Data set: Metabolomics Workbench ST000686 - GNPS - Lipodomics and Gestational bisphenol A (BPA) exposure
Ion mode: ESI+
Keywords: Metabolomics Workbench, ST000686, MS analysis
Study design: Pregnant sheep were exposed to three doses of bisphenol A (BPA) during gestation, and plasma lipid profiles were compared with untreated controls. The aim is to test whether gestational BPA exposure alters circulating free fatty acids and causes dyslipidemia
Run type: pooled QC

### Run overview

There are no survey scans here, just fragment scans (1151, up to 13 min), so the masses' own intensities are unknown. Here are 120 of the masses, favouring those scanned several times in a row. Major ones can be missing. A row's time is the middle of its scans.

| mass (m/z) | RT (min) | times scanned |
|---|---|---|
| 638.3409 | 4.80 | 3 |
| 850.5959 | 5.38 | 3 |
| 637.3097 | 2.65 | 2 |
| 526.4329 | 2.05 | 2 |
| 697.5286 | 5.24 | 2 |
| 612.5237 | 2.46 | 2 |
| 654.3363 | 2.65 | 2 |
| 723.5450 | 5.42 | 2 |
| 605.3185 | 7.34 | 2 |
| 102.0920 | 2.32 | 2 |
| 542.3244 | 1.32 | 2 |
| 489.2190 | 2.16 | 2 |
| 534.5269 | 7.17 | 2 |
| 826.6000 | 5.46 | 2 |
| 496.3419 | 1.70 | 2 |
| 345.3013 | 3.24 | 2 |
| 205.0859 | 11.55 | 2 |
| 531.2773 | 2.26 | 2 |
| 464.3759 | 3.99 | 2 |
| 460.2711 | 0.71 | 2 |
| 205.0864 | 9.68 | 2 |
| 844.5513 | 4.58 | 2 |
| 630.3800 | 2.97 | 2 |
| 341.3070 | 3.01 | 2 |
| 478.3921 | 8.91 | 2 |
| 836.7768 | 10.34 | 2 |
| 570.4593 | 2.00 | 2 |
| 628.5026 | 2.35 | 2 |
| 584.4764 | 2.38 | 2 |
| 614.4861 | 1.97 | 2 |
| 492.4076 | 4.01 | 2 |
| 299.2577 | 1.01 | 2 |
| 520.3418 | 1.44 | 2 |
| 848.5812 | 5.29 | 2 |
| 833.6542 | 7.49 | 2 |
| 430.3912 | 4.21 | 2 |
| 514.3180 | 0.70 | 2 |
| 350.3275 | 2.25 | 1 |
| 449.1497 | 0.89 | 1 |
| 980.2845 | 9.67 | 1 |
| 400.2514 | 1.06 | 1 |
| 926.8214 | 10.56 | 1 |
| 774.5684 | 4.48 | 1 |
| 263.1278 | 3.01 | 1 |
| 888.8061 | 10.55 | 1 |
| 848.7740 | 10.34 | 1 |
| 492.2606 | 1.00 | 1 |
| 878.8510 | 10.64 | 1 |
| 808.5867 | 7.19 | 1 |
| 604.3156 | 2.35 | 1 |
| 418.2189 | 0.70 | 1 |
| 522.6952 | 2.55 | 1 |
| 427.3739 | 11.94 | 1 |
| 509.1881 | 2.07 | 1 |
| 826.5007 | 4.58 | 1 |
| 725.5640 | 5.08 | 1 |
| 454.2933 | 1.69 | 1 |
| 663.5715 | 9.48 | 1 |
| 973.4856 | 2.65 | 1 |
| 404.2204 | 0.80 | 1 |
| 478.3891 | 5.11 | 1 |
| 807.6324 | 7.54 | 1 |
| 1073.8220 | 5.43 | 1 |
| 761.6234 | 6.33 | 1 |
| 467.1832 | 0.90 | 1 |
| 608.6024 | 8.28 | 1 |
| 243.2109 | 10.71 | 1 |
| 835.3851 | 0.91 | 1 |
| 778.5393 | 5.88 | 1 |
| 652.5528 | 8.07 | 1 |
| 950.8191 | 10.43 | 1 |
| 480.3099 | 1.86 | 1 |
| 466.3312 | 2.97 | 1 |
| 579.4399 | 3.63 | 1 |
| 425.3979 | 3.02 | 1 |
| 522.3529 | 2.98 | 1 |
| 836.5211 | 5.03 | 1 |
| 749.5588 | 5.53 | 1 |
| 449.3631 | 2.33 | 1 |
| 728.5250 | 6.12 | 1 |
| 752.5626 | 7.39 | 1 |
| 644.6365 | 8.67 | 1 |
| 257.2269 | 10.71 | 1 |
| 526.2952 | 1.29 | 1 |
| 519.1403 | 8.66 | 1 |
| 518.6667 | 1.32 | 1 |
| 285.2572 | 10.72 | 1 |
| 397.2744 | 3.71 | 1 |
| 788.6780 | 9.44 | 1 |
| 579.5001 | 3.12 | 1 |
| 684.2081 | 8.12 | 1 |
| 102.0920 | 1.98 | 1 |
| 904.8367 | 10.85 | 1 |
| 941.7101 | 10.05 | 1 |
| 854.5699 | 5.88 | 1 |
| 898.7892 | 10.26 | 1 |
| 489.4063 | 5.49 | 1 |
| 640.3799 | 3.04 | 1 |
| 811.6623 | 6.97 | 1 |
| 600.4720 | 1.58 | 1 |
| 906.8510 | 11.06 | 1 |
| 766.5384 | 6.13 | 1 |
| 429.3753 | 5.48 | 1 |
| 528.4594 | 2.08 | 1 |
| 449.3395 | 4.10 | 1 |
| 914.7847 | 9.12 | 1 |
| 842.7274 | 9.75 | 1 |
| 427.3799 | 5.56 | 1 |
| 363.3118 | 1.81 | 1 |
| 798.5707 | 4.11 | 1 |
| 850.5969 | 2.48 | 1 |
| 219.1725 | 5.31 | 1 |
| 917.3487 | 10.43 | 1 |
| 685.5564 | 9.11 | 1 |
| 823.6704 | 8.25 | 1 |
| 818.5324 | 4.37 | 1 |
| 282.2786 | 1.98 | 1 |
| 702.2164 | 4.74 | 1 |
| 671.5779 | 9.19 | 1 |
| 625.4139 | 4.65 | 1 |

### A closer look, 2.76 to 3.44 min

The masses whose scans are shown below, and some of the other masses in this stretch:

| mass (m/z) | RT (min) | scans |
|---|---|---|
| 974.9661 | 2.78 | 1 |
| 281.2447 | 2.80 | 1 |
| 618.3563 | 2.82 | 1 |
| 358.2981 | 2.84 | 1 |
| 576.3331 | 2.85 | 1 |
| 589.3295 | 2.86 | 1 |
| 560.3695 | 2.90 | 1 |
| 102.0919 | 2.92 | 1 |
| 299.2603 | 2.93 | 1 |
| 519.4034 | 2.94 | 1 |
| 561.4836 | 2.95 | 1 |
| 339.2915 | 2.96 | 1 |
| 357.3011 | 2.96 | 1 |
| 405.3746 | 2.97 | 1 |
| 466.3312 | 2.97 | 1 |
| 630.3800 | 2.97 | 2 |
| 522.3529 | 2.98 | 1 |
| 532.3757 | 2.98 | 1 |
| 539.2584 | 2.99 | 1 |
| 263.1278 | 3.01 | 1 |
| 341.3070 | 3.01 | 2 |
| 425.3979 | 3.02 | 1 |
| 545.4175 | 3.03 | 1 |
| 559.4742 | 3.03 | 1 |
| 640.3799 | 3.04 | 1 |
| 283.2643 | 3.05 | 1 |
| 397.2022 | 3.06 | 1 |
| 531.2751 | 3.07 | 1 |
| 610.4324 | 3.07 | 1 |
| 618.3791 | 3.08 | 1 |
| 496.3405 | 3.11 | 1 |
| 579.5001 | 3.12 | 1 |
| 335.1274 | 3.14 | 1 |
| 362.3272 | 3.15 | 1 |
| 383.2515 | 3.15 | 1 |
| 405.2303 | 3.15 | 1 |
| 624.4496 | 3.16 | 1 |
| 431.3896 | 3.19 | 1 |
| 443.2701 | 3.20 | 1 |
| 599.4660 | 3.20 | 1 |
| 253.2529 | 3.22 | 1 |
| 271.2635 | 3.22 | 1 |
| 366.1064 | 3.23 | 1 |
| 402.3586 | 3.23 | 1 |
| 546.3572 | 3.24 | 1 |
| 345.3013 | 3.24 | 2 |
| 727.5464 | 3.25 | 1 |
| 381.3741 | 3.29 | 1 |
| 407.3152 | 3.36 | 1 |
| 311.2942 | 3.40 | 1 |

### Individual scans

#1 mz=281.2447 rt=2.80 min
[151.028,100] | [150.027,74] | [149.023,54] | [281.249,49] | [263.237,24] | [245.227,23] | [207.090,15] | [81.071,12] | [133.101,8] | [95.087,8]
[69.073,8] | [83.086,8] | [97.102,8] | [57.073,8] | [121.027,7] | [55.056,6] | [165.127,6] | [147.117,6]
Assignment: No confident match or formula.

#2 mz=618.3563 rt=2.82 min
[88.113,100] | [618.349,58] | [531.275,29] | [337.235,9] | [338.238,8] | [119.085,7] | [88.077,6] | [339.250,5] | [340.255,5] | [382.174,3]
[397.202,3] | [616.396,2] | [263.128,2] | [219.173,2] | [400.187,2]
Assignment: Fragments with one fitting formula: 119.085 C9H11+, 88.113 C5H14N+, 88.077 C4H10NO+.

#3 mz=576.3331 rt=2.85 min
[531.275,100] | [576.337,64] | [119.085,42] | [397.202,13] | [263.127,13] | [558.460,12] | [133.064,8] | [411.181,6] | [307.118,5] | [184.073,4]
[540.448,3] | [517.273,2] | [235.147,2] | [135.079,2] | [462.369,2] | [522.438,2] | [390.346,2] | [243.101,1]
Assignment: Precursor loses C2H7N to 531.275. Fragments with one fitting formula: 119.085 C9H11+.

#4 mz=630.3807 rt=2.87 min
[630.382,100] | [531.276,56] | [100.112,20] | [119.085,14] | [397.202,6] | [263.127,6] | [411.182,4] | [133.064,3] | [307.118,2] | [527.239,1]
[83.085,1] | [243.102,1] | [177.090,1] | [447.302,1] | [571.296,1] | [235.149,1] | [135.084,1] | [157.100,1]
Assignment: Fragments with one fitting formula: 119.085 C9H11+, 100.112 C6H14N+. Ranked ion formulas (unconfirmed): C32H57NO9P+, score 0.18; C39H52NO6+, score 0.18.

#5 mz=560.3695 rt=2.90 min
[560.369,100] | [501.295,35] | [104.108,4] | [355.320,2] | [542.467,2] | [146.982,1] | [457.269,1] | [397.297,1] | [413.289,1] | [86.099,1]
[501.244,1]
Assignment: C27H56NNaO7P+; most likely C27H56NO7P as [M+Na]+. No structure assigned. Estimated probability 0.95.
Peak assignments:
560.369: C27H56NNaO7P+ (precursor)
501.295: C24H47NaO7P+ (C3H9N lost)
355.320: C22H43O3+
104.108: C5H14NO+

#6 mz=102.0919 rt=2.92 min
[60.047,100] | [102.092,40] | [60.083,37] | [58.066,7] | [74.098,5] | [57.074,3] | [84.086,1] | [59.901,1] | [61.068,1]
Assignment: Ion formula probably C5H12NO+.

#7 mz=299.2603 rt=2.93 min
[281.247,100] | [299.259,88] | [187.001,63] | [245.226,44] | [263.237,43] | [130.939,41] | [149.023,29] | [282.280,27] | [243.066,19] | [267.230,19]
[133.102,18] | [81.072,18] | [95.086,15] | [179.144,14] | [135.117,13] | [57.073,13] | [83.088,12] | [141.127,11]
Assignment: C18H35O3+; most likely C18H34O3 as [M+H]+. No structure assigned.

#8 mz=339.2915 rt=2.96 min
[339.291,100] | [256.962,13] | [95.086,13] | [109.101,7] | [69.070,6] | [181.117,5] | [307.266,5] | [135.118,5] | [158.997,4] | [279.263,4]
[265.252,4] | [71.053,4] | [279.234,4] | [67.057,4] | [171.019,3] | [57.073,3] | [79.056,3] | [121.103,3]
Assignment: Composition C21H39O3+; not identified further.

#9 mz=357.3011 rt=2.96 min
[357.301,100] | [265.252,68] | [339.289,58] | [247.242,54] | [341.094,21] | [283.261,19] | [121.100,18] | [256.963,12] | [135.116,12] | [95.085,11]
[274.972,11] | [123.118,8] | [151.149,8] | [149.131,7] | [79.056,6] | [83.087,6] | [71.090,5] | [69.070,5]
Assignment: Tentative: MG 18:1 (C21H40O4, [M+H]+).
Peak assignments:
357.301: C21H41O4+ (precursor)
339.289: C21H39O3+ (H2O lost)
265.252: C18H33O+ (C3H8O3 lost)
247.242: C18H31+
151.149: C11H19+
135.116: C10H15+
121.100: C9H13+
95.085: C7H11+
69.070: C5H9+

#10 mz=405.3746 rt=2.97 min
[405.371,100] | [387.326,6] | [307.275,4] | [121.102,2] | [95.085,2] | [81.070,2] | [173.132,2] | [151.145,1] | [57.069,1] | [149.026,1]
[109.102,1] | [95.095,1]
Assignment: Fragments with one fitting formula: 173.132 C13H17+, 121.102 C9H13+, 109.102 C8H13+, 95.085 C7H11+, 81.070 C6H9+, 57.069 C4H9+.

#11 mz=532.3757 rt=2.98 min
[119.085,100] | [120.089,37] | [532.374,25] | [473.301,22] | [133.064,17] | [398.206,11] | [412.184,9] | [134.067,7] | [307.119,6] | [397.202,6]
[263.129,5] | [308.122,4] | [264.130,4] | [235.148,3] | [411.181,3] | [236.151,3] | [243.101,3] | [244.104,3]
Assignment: Ion formula probably C26H56NNaO6P+. This ion alone may not settle the call. Estimated probability 0.70.
Peak assignments:
532.374: C26H56NNaO6P+ (precursor)
473.301: C23H47NaO6P+ (C3H9N lost)
308.122: C10H24NNaO6P+
133.064: C9H9O+
119.085: C9H11+

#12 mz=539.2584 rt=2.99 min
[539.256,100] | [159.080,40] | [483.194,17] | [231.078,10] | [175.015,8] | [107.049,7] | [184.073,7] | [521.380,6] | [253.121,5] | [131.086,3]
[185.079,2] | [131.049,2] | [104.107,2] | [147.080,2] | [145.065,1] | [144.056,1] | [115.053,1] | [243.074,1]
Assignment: Precursor loses C4H8 to 483.194. Fragments with one fitting formula: 131.086 C10H11+.

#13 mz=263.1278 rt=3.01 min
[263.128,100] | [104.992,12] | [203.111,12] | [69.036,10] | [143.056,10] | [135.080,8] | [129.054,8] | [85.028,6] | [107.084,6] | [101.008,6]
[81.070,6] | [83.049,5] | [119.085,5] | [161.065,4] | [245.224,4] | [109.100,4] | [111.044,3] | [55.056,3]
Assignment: Ion formula probably C15H19O4+. A better scan would help confirm this.

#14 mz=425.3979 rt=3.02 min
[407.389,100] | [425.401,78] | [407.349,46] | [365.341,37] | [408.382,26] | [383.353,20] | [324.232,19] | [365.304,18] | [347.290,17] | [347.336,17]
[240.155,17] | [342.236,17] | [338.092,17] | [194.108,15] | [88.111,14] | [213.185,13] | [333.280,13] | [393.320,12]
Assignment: Fragments with one fitting formula: 88.111 C5H14N+.

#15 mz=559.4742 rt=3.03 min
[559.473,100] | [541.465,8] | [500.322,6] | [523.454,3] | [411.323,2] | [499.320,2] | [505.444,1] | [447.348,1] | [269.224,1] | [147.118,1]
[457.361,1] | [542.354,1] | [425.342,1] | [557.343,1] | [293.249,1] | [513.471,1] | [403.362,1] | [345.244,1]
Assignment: Ion formula probably C36H63O4+.

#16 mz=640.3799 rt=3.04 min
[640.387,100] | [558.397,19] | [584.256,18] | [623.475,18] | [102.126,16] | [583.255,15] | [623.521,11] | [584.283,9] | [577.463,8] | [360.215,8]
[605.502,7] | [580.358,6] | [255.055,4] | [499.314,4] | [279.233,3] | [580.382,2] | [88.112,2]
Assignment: Precursor loses C2H4O2 to 580.358. Fragments with one fitting formula: 88.112 C5H14N+.

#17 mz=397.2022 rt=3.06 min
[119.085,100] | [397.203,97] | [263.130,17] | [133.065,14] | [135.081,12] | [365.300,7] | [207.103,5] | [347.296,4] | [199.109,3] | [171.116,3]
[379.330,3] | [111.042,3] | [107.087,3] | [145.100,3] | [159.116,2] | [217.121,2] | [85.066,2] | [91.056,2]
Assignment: Composition C24H29O5+; not identified further. Estimated probability 0.94.
Peak assignments:
397.203: C24H29O5+ (precursor)
263.130: C15H19O4+
207.103: C12H15O3+
135.081: C9H11O+
133.065: C9H9O+
119.085: C9H11+
Chance of each structure for C24H30O6 [M+H-H2O]+:
Dimethyldibenzylidene sorbitol, Cc1ccc(C2OC3COC(c4ccc(C)c(C)c4)OC3C(C(O)CO)O2)cc1C: 21%
Cc1ccc(C)c(C2OC3COC(c4cc(C)ccc4C)OC3C(C(O)CO)O2)c1: 4%
other: 75%

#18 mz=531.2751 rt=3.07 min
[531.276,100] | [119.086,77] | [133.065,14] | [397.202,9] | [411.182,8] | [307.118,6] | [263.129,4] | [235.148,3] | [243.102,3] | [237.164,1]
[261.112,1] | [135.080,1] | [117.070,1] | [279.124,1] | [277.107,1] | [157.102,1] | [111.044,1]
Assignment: Fragments with one fitting formula: 119.086 C9H11+. Ranked ion formulas (unconfirmed): C33H39O6+, score 0.32.

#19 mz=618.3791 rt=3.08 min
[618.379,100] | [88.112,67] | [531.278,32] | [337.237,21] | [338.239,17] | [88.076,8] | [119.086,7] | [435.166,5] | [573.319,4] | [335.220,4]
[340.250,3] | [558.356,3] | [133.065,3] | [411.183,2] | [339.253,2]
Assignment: Fragments with one fitting formula: 119.086 C9H11+, 88.112 C5H14N+, 88.076 C4H10NO+.

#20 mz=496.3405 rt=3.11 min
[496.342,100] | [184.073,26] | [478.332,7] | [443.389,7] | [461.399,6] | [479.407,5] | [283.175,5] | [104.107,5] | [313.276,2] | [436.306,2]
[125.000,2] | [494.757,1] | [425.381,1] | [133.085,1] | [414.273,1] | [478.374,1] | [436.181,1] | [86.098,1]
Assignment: [M+H]+ of LPC 16:0, C24H50NO7P (rule-based lipid annotation).
Peak assignments:
496.342: C24H51NO7P+ (precursor)
478.332: C24H49NO6P+ (H2O lost)
184.073: C5H15NO4P+
125.000: C2H6O4P+
104.107: C5H14NO+

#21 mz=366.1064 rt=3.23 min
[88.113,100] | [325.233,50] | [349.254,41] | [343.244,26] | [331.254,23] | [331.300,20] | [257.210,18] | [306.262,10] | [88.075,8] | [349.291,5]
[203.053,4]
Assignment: Fragments with one fitting formula: 88.113 C5H14N+, 88.075 C4H10NO+.

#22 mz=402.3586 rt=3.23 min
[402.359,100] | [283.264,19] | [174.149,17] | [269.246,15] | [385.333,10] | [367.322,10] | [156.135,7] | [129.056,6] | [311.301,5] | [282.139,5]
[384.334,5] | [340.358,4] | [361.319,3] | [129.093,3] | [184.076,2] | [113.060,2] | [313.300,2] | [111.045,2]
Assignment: Precursor loses H2O + NH3 to 367.322. Ranked ion formulas (unconfirmed): C23H48NO4+, score 0.86. Assuming C23H48NO4+: fragments: 385.333 C23H45O4+, 367.322 C23H43O3+, 340.358 C22H46NO+, 283.264 C18H35O2+, 269.246 C17H33O2+, 174.149 C9H20NO2+, 113.060 C6H9O2+, 111.045 C6H7O2+.

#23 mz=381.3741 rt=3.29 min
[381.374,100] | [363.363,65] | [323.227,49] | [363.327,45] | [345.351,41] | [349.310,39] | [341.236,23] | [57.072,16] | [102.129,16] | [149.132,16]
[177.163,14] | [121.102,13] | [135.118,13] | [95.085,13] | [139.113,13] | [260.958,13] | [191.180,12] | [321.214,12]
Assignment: Ion formula probably C25H49O2+.

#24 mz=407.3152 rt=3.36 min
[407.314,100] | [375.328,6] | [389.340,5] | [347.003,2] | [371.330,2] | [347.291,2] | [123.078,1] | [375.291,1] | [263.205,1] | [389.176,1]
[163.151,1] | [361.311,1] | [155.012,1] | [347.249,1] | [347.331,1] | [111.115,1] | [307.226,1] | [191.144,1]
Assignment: Precursor loses C2H4O2 to 347.291.

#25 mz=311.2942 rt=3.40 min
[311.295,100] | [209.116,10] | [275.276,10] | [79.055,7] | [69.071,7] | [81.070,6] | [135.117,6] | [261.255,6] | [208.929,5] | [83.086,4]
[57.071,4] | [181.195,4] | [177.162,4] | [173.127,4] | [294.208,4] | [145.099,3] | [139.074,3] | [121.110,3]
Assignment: Composition C20H39O2+; not identified further. A better scan would help confirm this.

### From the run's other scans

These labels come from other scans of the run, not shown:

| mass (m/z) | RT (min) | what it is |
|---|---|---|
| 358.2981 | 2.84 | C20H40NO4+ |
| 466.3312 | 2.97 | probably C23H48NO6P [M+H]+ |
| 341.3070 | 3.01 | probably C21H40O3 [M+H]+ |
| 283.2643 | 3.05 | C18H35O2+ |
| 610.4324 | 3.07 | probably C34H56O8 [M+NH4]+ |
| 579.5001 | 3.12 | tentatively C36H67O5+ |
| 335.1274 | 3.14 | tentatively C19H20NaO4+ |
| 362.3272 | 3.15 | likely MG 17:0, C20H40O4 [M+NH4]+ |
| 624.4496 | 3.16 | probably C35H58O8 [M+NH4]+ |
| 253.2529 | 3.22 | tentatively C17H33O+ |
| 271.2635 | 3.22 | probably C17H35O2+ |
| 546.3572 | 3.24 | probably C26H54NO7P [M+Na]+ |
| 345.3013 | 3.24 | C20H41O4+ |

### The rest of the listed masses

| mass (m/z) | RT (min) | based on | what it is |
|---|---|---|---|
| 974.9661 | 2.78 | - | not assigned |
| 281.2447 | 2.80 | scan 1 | not assigned |
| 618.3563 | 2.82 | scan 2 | not assigned |
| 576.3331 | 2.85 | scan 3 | not assigned |
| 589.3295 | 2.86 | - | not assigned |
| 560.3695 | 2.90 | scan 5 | probably C27H56NO7P [M+Na]+ |
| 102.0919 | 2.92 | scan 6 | tentatively C5H12NO+ |
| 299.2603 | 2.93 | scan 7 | probably C18H34O3 [M+H]+ |
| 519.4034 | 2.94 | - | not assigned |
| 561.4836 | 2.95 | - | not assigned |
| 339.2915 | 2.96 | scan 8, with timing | probably [M+H-H2O]+ of the molecule that gives 357.3011 (tentatively MG 18:1 or an isomer) |
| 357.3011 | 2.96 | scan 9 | tentatively MG 18:1 or an isomer, C21H40O4 [M+H]+ |
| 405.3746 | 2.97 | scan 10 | not assigned |
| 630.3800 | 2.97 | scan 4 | not assigned |
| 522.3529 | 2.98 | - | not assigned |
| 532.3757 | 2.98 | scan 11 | tentatively C26H56NNaO6P+ |
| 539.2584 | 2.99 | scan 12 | not assigned |
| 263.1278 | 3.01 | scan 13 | tentatively C15H19O4+ |
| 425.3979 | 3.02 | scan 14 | not assigned |
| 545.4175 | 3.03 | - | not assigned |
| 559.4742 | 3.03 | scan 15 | tentatively C36H63O4+ |
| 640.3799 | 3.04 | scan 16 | not assigned |
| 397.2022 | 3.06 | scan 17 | C24H29O5+ |
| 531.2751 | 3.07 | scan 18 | not assigned |
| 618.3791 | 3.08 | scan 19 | not assigned |
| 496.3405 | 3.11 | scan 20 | LPC 16:0, C24H50NO7P [M+H]+ |
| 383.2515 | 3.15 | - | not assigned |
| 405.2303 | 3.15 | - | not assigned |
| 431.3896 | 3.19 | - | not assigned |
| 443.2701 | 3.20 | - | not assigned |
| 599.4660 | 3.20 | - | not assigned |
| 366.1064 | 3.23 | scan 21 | not assigned |
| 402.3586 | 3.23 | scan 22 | not assigned |
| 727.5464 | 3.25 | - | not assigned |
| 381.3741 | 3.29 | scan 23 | tentatively C25H49O2+ |
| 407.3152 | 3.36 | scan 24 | not assigned |
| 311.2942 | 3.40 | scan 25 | probably C20H39O2+ |

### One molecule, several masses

- At 2.96 min, 2 masses probably come from one molecule, tentatively MG 18:1 or an isomer (C21H40O4): 357.3011 [M+H]+ and 339.2915 [M+H-H2O]+.